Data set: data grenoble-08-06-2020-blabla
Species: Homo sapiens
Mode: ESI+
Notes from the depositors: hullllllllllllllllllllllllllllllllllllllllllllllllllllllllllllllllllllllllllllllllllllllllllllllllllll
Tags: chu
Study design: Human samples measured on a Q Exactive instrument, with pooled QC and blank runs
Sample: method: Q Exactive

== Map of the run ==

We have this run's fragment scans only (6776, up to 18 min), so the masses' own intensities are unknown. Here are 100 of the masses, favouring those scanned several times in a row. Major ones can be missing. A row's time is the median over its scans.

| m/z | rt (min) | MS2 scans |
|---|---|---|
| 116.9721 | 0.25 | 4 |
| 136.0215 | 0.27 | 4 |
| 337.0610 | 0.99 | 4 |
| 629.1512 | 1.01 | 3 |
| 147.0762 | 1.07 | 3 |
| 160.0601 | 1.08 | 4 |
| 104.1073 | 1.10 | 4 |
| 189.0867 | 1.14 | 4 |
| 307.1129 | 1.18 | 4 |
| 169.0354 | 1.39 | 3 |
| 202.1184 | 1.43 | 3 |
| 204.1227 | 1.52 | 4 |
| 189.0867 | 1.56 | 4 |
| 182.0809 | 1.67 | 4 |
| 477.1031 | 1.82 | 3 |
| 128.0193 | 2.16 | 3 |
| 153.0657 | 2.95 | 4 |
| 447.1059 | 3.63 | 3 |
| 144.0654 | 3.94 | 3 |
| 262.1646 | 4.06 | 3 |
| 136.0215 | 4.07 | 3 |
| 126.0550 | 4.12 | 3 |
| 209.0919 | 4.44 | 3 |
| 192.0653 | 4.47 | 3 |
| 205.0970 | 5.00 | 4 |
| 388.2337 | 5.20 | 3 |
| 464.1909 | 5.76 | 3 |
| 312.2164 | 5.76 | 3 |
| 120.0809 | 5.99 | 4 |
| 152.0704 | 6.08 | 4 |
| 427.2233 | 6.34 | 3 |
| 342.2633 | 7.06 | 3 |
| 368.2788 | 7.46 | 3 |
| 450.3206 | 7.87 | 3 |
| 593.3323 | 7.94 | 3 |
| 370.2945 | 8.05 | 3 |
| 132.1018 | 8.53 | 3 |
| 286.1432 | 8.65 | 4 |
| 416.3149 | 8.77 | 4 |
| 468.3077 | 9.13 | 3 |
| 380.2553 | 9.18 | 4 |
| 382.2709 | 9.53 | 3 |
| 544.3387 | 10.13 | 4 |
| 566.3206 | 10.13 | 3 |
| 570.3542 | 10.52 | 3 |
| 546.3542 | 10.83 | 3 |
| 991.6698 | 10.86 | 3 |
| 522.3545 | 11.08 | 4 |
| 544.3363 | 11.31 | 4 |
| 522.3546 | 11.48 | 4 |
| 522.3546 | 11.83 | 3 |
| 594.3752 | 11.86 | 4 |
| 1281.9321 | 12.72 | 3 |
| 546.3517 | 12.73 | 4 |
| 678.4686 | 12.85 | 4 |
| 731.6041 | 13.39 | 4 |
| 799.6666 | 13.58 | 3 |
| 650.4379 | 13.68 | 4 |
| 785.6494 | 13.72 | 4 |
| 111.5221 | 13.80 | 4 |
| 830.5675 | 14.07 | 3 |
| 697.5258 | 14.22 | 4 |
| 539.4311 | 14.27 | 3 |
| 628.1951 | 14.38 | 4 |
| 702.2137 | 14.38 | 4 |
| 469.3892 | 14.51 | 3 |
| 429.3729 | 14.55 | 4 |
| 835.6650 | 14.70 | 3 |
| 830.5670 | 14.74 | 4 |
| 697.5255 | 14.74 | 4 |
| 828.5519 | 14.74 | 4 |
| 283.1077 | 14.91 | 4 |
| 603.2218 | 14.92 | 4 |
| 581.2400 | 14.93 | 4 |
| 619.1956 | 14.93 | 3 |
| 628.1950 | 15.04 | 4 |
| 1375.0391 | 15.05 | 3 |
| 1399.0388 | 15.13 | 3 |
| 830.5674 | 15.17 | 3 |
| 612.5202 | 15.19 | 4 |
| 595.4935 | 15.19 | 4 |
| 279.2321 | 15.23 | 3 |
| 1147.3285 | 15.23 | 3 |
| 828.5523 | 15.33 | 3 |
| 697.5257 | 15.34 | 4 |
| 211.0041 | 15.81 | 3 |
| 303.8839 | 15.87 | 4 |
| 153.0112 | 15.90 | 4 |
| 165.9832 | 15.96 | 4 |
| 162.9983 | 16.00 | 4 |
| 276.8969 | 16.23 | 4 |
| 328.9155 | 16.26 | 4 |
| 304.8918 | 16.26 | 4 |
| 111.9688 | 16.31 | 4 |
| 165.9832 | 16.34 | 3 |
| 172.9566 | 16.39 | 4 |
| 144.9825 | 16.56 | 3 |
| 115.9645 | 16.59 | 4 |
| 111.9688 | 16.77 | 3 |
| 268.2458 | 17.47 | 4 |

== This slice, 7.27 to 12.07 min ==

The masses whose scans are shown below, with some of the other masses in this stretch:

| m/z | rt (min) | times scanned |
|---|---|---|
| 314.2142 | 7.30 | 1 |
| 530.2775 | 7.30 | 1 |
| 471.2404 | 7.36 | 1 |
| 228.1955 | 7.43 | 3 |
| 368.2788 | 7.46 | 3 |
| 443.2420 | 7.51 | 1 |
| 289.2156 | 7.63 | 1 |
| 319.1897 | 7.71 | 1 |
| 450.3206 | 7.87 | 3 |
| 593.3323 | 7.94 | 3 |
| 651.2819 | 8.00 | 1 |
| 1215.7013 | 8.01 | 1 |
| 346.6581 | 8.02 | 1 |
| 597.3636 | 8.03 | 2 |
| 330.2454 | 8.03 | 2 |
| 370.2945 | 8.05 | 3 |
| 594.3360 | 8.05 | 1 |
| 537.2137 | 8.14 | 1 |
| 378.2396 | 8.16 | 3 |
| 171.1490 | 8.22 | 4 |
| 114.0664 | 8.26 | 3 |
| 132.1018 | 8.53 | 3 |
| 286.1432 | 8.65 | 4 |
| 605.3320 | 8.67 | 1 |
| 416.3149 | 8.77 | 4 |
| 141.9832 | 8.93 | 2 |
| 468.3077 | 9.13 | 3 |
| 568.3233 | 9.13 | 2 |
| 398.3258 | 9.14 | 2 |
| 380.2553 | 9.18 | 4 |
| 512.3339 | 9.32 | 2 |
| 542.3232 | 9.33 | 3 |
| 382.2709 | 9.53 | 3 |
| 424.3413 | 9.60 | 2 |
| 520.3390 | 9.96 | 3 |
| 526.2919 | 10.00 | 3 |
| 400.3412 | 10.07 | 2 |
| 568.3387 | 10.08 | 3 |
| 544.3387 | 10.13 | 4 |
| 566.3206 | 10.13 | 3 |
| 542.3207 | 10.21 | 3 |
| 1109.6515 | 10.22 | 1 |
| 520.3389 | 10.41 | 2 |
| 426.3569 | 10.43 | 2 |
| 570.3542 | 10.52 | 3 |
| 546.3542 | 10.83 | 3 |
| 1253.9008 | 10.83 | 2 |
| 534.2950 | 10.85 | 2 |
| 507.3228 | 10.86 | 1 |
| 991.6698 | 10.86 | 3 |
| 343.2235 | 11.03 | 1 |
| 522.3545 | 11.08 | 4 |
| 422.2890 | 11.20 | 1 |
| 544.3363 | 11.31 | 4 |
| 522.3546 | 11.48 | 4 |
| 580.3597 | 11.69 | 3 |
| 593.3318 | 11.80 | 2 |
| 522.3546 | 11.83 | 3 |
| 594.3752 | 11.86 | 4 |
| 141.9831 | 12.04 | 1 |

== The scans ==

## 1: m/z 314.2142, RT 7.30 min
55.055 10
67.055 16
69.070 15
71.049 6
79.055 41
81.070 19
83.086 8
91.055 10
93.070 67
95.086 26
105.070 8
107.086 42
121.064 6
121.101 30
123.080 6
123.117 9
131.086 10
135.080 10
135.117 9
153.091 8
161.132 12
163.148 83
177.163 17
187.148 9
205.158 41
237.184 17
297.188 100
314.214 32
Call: Ion formula probably C17H32NO2S+. Estimated probability 0.78.
Peak formulas, by exact mass:
314.214: precursor
297.188: C17H29O2S+
187.148: C14H19+
163.148: C12H19+
153.091: C9H13O2+
135.117: C10H15+
135.080: C9H11O+
131.086: C10H11+
123.117: C9H15+
123.080: C8H11O+
121.101: C9H13+
121.064: C8H9O+
107.086: C8H11+
105.070: C8H9+
95.086: C7H11+
93.070: C7H9+
91.055: C7H7+
83.086: C6H11+
81.070: C6H9+
79.055: C6H7+
71.049: C4H7O+
69.070: C5H9+
67.055: C5H7+
55.055: C4H7+

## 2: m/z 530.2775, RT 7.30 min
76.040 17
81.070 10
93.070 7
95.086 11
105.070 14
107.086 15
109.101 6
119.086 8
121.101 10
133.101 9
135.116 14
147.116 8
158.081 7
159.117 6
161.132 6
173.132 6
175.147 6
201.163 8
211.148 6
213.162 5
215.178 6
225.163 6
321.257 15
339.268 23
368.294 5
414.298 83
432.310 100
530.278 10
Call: Likely formula C26H43NO8S ([M+H]+, ion C26H44NO8S+). Estimated probability 0.80. Likely class: Steroids and steroid derivatives.
Chance of each structure for C26H43NO8S [M+H]+:
CC(CCC(=O)NCC(=O)O)C1CCC2C3C(O)CC4CC(OS(=O)(=O)O)CCC4(C)C3CCC12C: 0.23
glycochenodeoxycholic acid 7-sulfate, CC(CCC(=O)NCC(=O)O)C1CCC2C3C(OS(=O)(=O)O)CC4CC(O)CCC4(C)C3CCC12C: 0.10
glycodeoxycholic acid 3-sulfate, CC(CCC(=O)NCC(=O)O)C1CCC2C3CCC4CC(OS(=O)(=O)O)CCC4(C)C3CC(O)C12C: 0.09
other: 0.58
Peak formulas, by exact mass:
530.278: precursor
432.310: C26H42NO4+
368.294: C25H38NO+
339.268: C24H35O+
225.163: C17H21+
211.148: C16H19+
161.132: C12H17+
159.117: C12H15+
158.081: C7H12NO3+
147.116: C11H15+
135.116: C10H15+
133.101: C10H13+
121.101: C9H13+
119.086: C9H11+
109.101: C8H13+
107.086: C8H11+
105.070: C8H9+
95.086: C7H11+
93.070: C7H9+
81.070: C6H9+
76.040: C2H6NO2+

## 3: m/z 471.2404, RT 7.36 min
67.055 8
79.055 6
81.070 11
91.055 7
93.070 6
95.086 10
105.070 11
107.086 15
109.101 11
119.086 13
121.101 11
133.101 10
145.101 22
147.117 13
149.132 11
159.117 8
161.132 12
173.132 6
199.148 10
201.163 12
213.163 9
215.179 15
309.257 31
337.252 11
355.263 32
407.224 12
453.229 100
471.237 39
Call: Ion formula C24H39O7S+; adduct and structure open.

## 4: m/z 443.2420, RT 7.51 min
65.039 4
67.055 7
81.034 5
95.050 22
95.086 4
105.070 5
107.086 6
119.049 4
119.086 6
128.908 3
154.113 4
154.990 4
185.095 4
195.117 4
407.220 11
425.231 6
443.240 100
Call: Low-mass fragments fit 119.086 C9H11+, 107.086 C8H11+, 105.070 C8H9+, 95.086 C7H11+, 95.050 C6H7O+, 81.034 C5H5O+, 67.055 C5H7+.

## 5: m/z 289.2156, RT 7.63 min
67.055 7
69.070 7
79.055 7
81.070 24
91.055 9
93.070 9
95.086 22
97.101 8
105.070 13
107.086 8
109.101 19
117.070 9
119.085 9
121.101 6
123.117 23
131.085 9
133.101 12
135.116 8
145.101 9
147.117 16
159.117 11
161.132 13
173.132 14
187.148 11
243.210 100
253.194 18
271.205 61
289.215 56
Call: Ion formula C19H29O2+; adduct and structure open.

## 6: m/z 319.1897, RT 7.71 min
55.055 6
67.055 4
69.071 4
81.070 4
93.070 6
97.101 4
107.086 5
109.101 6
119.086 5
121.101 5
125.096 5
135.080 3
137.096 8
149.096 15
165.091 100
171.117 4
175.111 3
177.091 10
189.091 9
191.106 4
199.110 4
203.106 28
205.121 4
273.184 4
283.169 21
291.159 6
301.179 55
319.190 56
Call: Likely formula C19H26O4 ([M+H]+, ion C19H27O4+). Estimated probability 0.86.
Chance of each structure for C19H26O4 [M+H]+:
Cc1c(C)c2c(c(C)c1O)C=CC(C)(CCCC(C)C(=O)O)O2 (in silico): 0.12
other: 0.88
Peak formulas, by exact mass:
319.190: precursor
291.159: C17H23O4+
203.106: C13H15O2+
189.091: C12H13O2+
177.091: C11H13O2+
165.091: C10H13O2+
149.096: C10H13O+
137.096: C9H13O+
125.096: C8H13O+
121.101: C9H13+
119.086: C9H11+
109.101: C8H13+
107.086: C8H11+
97.101: C7H13+
93.070: C7H9+
81.070: C6H9+
69.071: C5H9+
67.055: C5H7+
55.055: C4H7+

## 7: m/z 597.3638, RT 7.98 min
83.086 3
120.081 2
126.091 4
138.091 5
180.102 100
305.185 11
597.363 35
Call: Likely Stercobilinogen, CCC1C(=O)NC(Cc2[nH]c(Cc3[nH]c(CC4NC(=O)C(C)C4CC)c(C)c3CCC(=O)O)c(CCC(=O)O)c2C)C1C (C33H48N4O6, [M+H]+). Estimated probability 0.76.
Chance of each structure for C33H48N4O6 [M+H]+:
Stercobilinogen, CCC1C(=O)NC(Cc2[nH]c(Cc3[nH]c(CC4NC(=O)C(C)C4CC)c(C)c3CCC(=O)O)c(CCC(=O)O)c2C)C1C: 0.76
other: 0.24
Peak formulas, by exact mass:
597.363: precursor
180.102: C10H14NO2+
138.091: C8H12NO+

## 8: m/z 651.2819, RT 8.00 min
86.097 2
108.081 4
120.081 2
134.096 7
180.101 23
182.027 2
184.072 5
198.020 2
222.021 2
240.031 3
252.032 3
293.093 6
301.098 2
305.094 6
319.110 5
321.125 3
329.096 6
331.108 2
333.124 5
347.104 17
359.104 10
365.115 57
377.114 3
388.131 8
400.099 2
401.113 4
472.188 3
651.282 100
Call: Low-mass fragments fit 134.096 C9H12N+, 108.081 C7H10N+.

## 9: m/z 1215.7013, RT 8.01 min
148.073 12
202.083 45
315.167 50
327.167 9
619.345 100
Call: Appears at about the same time as scan 7, and the two masses fit one molecule, C33H48N4O6, as [M+H]+ there and [2M+Na]+ here. The ion is then C66H96N8NaO12+.
Peak formulas, by exact mass:
327.167: C14H23N4O5+
315.167: C13H23N4O5+
148.073: C7H11NNaO+

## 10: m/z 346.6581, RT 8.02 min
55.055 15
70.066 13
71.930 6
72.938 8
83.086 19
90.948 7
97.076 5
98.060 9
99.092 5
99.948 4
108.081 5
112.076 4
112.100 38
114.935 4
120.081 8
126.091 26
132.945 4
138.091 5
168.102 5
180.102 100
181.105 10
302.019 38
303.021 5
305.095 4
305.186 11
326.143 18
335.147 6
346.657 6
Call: Low-mass fragments fit 126.091 C7H12NO+, 120.081 C8H10N+, 99.092 C5H11N2+, 98.060 C5H8NO+, 97.076 C5H9N2+, 83.086 C6H11+, 70.066 C4H8N+.

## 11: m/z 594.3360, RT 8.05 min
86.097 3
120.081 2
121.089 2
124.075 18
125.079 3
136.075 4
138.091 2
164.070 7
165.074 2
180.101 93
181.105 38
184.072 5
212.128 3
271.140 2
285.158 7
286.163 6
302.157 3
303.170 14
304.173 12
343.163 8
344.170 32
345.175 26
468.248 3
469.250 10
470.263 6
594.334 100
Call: Tentatively Urobilinogen, CCC1=C(C)C(Cc2[nH]c(Cc3[nH]c(CC4NC(=O)C(C)=C4CC)c(C)c3CCC(=O)O)c(CCC(=O)O)c2C)NC1=O (C33H44N4O6, [M+H]+). Estimated probability 0.64. Likely class: Tetrapyrroles and derivatives. What was isolated is the M+1 isotope of that ion.

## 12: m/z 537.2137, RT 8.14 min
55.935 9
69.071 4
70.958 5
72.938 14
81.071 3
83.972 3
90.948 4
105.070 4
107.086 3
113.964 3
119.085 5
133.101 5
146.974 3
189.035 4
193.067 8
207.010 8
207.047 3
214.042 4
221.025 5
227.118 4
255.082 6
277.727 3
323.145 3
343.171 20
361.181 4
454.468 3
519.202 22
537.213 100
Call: Low-mass fragments fit 133.101 C10H13+, 119.085 C9H11+, 107.086 C8H11+, 105.070 C8H9+, 81.071 C6H9+.

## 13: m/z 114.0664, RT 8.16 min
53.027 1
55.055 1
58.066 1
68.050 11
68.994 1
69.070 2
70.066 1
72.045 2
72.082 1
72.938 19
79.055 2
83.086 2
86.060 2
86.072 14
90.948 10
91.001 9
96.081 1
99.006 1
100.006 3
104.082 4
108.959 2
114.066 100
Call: Ion formula C4H8N3O+; adduct and structure open. A better scan would help confirm this.

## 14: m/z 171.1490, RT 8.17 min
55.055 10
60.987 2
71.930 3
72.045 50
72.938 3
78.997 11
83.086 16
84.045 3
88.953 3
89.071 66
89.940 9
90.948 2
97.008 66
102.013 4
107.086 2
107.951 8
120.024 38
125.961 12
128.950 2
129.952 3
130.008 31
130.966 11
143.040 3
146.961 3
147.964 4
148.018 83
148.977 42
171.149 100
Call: Likely formula C9H18N2O ([M+H]+, ion C9H19N2O+). Much of the strong signal is not assigned to this ion.

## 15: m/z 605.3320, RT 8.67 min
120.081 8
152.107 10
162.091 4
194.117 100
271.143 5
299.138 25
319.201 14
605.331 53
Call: Ion formula probably C34H45N4O6+. A better scan would help confirm this. Estimated probability 0.84.
Peak formulas, by exact mass:
605.331: precursor
194.117: C11H16NO2+
162.091: C10H12NO+
152.107: C9H14NO+
120.081: C8H10N+

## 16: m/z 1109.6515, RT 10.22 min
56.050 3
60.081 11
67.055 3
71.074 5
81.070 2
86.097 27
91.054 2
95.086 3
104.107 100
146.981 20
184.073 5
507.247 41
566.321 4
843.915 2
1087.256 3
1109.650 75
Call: Ion formula probably C56H100N2NaO14P2+. Estimated probability 0.88. Likely class: Glycerophospholipids.
Peak formulas, by exact mass:
1109.650: precursor
146.981: C2H5NaO4P+
104.107: C5H14NO+
86.097: C5H12N+
60.081: C3H10N+

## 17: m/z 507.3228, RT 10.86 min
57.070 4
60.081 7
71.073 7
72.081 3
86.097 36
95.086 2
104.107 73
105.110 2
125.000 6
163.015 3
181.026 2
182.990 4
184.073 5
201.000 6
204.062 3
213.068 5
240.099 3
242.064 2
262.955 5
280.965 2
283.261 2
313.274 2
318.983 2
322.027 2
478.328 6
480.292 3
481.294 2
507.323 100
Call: Low-mass fragments fit 104.107 C5H14NO+, 86.097 C5H12N+, 60.081 C3H10N+, 57.070 C4H9+.

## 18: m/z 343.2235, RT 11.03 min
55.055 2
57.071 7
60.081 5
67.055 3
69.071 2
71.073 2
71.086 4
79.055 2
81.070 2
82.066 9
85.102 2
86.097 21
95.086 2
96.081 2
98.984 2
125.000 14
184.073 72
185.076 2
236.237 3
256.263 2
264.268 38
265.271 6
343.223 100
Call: Low-mass fragments fit 86.097 C5H12N+, 82.066 C5H8N+.

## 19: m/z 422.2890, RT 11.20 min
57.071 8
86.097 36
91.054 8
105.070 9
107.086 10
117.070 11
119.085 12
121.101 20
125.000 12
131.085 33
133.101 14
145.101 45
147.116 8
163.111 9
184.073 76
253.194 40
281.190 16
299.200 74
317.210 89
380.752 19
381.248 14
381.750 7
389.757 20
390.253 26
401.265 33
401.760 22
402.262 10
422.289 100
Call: Low-mass fragments fit 133.101 C10H13+, 131.085 C10H11+, 121.101 C9H13+, 119.085 C9H11+, 117.070 C9H9+, 107.086 C8H11+, 105.070 C8H9+, 91.054 C7H7+, 86.097 C5H12N+, 57.071 C4H9+.

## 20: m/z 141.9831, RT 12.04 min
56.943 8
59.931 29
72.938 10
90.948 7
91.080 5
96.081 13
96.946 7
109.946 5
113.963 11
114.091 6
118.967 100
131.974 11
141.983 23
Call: Likely inorganic or metal-containing ion. Estimated probability 0.80.

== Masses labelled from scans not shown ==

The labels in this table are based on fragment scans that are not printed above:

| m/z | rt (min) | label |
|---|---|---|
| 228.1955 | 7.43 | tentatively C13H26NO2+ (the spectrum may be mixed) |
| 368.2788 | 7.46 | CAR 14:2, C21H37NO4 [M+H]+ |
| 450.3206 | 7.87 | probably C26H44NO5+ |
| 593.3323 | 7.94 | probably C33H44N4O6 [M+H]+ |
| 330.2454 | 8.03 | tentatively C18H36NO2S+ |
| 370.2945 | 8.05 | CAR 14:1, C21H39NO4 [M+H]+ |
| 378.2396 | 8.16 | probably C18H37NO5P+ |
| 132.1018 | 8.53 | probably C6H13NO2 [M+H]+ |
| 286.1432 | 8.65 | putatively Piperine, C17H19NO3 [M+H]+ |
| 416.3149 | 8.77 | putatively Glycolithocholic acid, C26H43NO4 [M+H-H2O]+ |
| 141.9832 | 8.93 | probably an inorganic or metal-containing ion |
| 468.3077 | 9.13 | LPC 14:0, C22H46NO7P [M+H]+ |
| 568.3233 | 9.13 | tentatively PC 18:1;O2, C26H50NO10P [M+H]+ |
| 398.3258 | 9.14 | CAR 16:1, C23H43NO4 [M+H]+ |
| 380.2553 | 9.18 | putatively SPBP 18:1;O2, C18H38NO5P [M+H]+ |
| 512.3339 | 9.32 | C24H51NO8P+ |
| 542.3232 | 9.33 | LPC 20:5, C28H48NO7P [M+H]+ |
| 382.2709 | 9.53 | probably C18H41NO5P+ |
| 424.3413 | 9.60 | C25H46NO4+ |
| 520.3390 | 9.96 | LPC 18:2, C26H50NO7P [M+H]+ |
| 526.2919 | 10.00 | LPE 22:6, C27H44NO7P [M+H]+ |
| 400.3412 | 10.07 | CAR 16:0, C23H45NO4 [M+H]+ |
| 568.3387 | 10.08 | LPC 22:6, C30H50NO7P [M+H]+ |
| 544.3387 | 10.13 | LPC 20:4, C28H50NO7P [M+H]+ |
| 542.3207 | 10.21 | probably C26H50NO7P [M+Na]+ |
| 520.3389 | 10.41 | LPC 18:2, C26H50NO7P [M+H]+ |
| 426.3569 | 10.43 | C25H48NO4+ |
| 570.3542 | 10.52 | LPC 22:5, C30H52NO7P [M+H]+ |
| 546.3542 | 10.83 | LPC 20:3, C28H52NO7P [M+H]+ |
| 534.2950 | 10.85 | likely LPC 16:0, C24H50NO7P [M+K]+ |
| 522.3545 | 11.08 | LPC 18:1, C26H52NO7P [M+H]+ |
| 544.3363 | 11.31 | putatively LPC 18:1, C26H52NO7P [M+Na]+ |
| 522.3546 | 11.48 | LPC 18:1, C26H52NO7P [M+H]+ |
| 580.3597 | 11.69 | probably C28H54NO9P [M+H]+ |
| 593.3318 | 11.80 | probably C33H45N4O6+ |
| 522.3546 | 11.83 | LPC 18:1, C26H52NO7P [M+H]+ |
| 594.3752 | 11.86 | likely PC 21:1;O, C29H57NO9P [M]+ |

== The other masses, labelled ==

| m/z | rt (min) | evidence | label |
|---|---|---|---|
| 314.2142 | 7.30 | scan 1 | tentatively C17H32NO2S+ |
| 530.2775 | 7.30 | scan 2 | probably C26H43NO8S [M+H]+ |
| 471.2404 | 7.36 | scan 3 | probably C24H39O7S+ |
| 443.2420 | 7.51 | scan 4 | not assigned |
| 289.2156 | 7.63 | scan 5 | probably C19H29O2+ |
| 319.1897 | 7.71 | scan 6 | probably C19H26O4 [M+H]+ |
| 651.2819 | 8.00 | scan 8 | not assigned |
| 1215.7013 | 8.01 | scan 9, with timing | probably [2M+Na]+ of the molecule that gives 597.3636 (likely Stercobilinogen) |
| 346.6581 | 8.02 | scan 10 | not assigned |
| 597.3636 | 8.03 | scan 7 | likely Stercobilinogen, C33H48N4O6 [M+H]+ |
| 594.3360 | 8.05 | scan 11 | perhaps an isotope peak of C33H45N4O6+ |
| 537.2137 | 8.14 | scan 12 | not assigned |
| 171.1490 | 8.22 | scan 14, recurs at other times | probably C9H18N2O [M+H]+ (the spectrum may be mixed) (perhaps background, or a peak's tail) |
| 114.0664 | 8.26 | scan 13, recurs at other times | probably C4H8N3O+ (perhaps background, or a peak's tail) |
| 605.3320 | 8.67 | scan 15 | tentatively C34H45N4O6+ |
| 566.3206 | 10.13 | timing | probably [M+Na]+ of the molecule that gives 544.3387 (LPC 20:4) |
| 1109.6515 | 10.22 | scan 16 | tentatively C56H100N2NaO14P2+ |
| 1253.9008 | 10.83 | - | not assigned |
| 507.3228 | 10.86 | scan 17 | not assigned |
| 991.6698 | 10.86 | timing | probably [2M+H]+ of the molecule that gives 534.2950 (likely LPC 16:0) |
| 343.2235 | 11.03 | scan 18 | not assigned |
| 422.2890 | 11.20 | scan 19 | not assigned |
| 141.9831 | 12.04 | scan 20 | probably an inorganic or metal-containing ion |

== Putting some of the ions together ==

- At 8.03 min, 2 masses probably come from one molecule, likely Stercobilinogen (C33H48N4O6): 597.3636 [M+H]+ and 1215.7013 [2M+Na]+.
- At 10.13 min, 2 masses probably come from one molecule, LPC 20:4 (C28H50NO7P): 544.3387 [M+H]+ and 566.3206 [M+Na]+.
- At 10.85 min, 2 masses probably come from one molecule, likely LPC 16:0 (C24H50NO7P): 534.2950 [M+K]+ and 991.6698 [2M+H]+.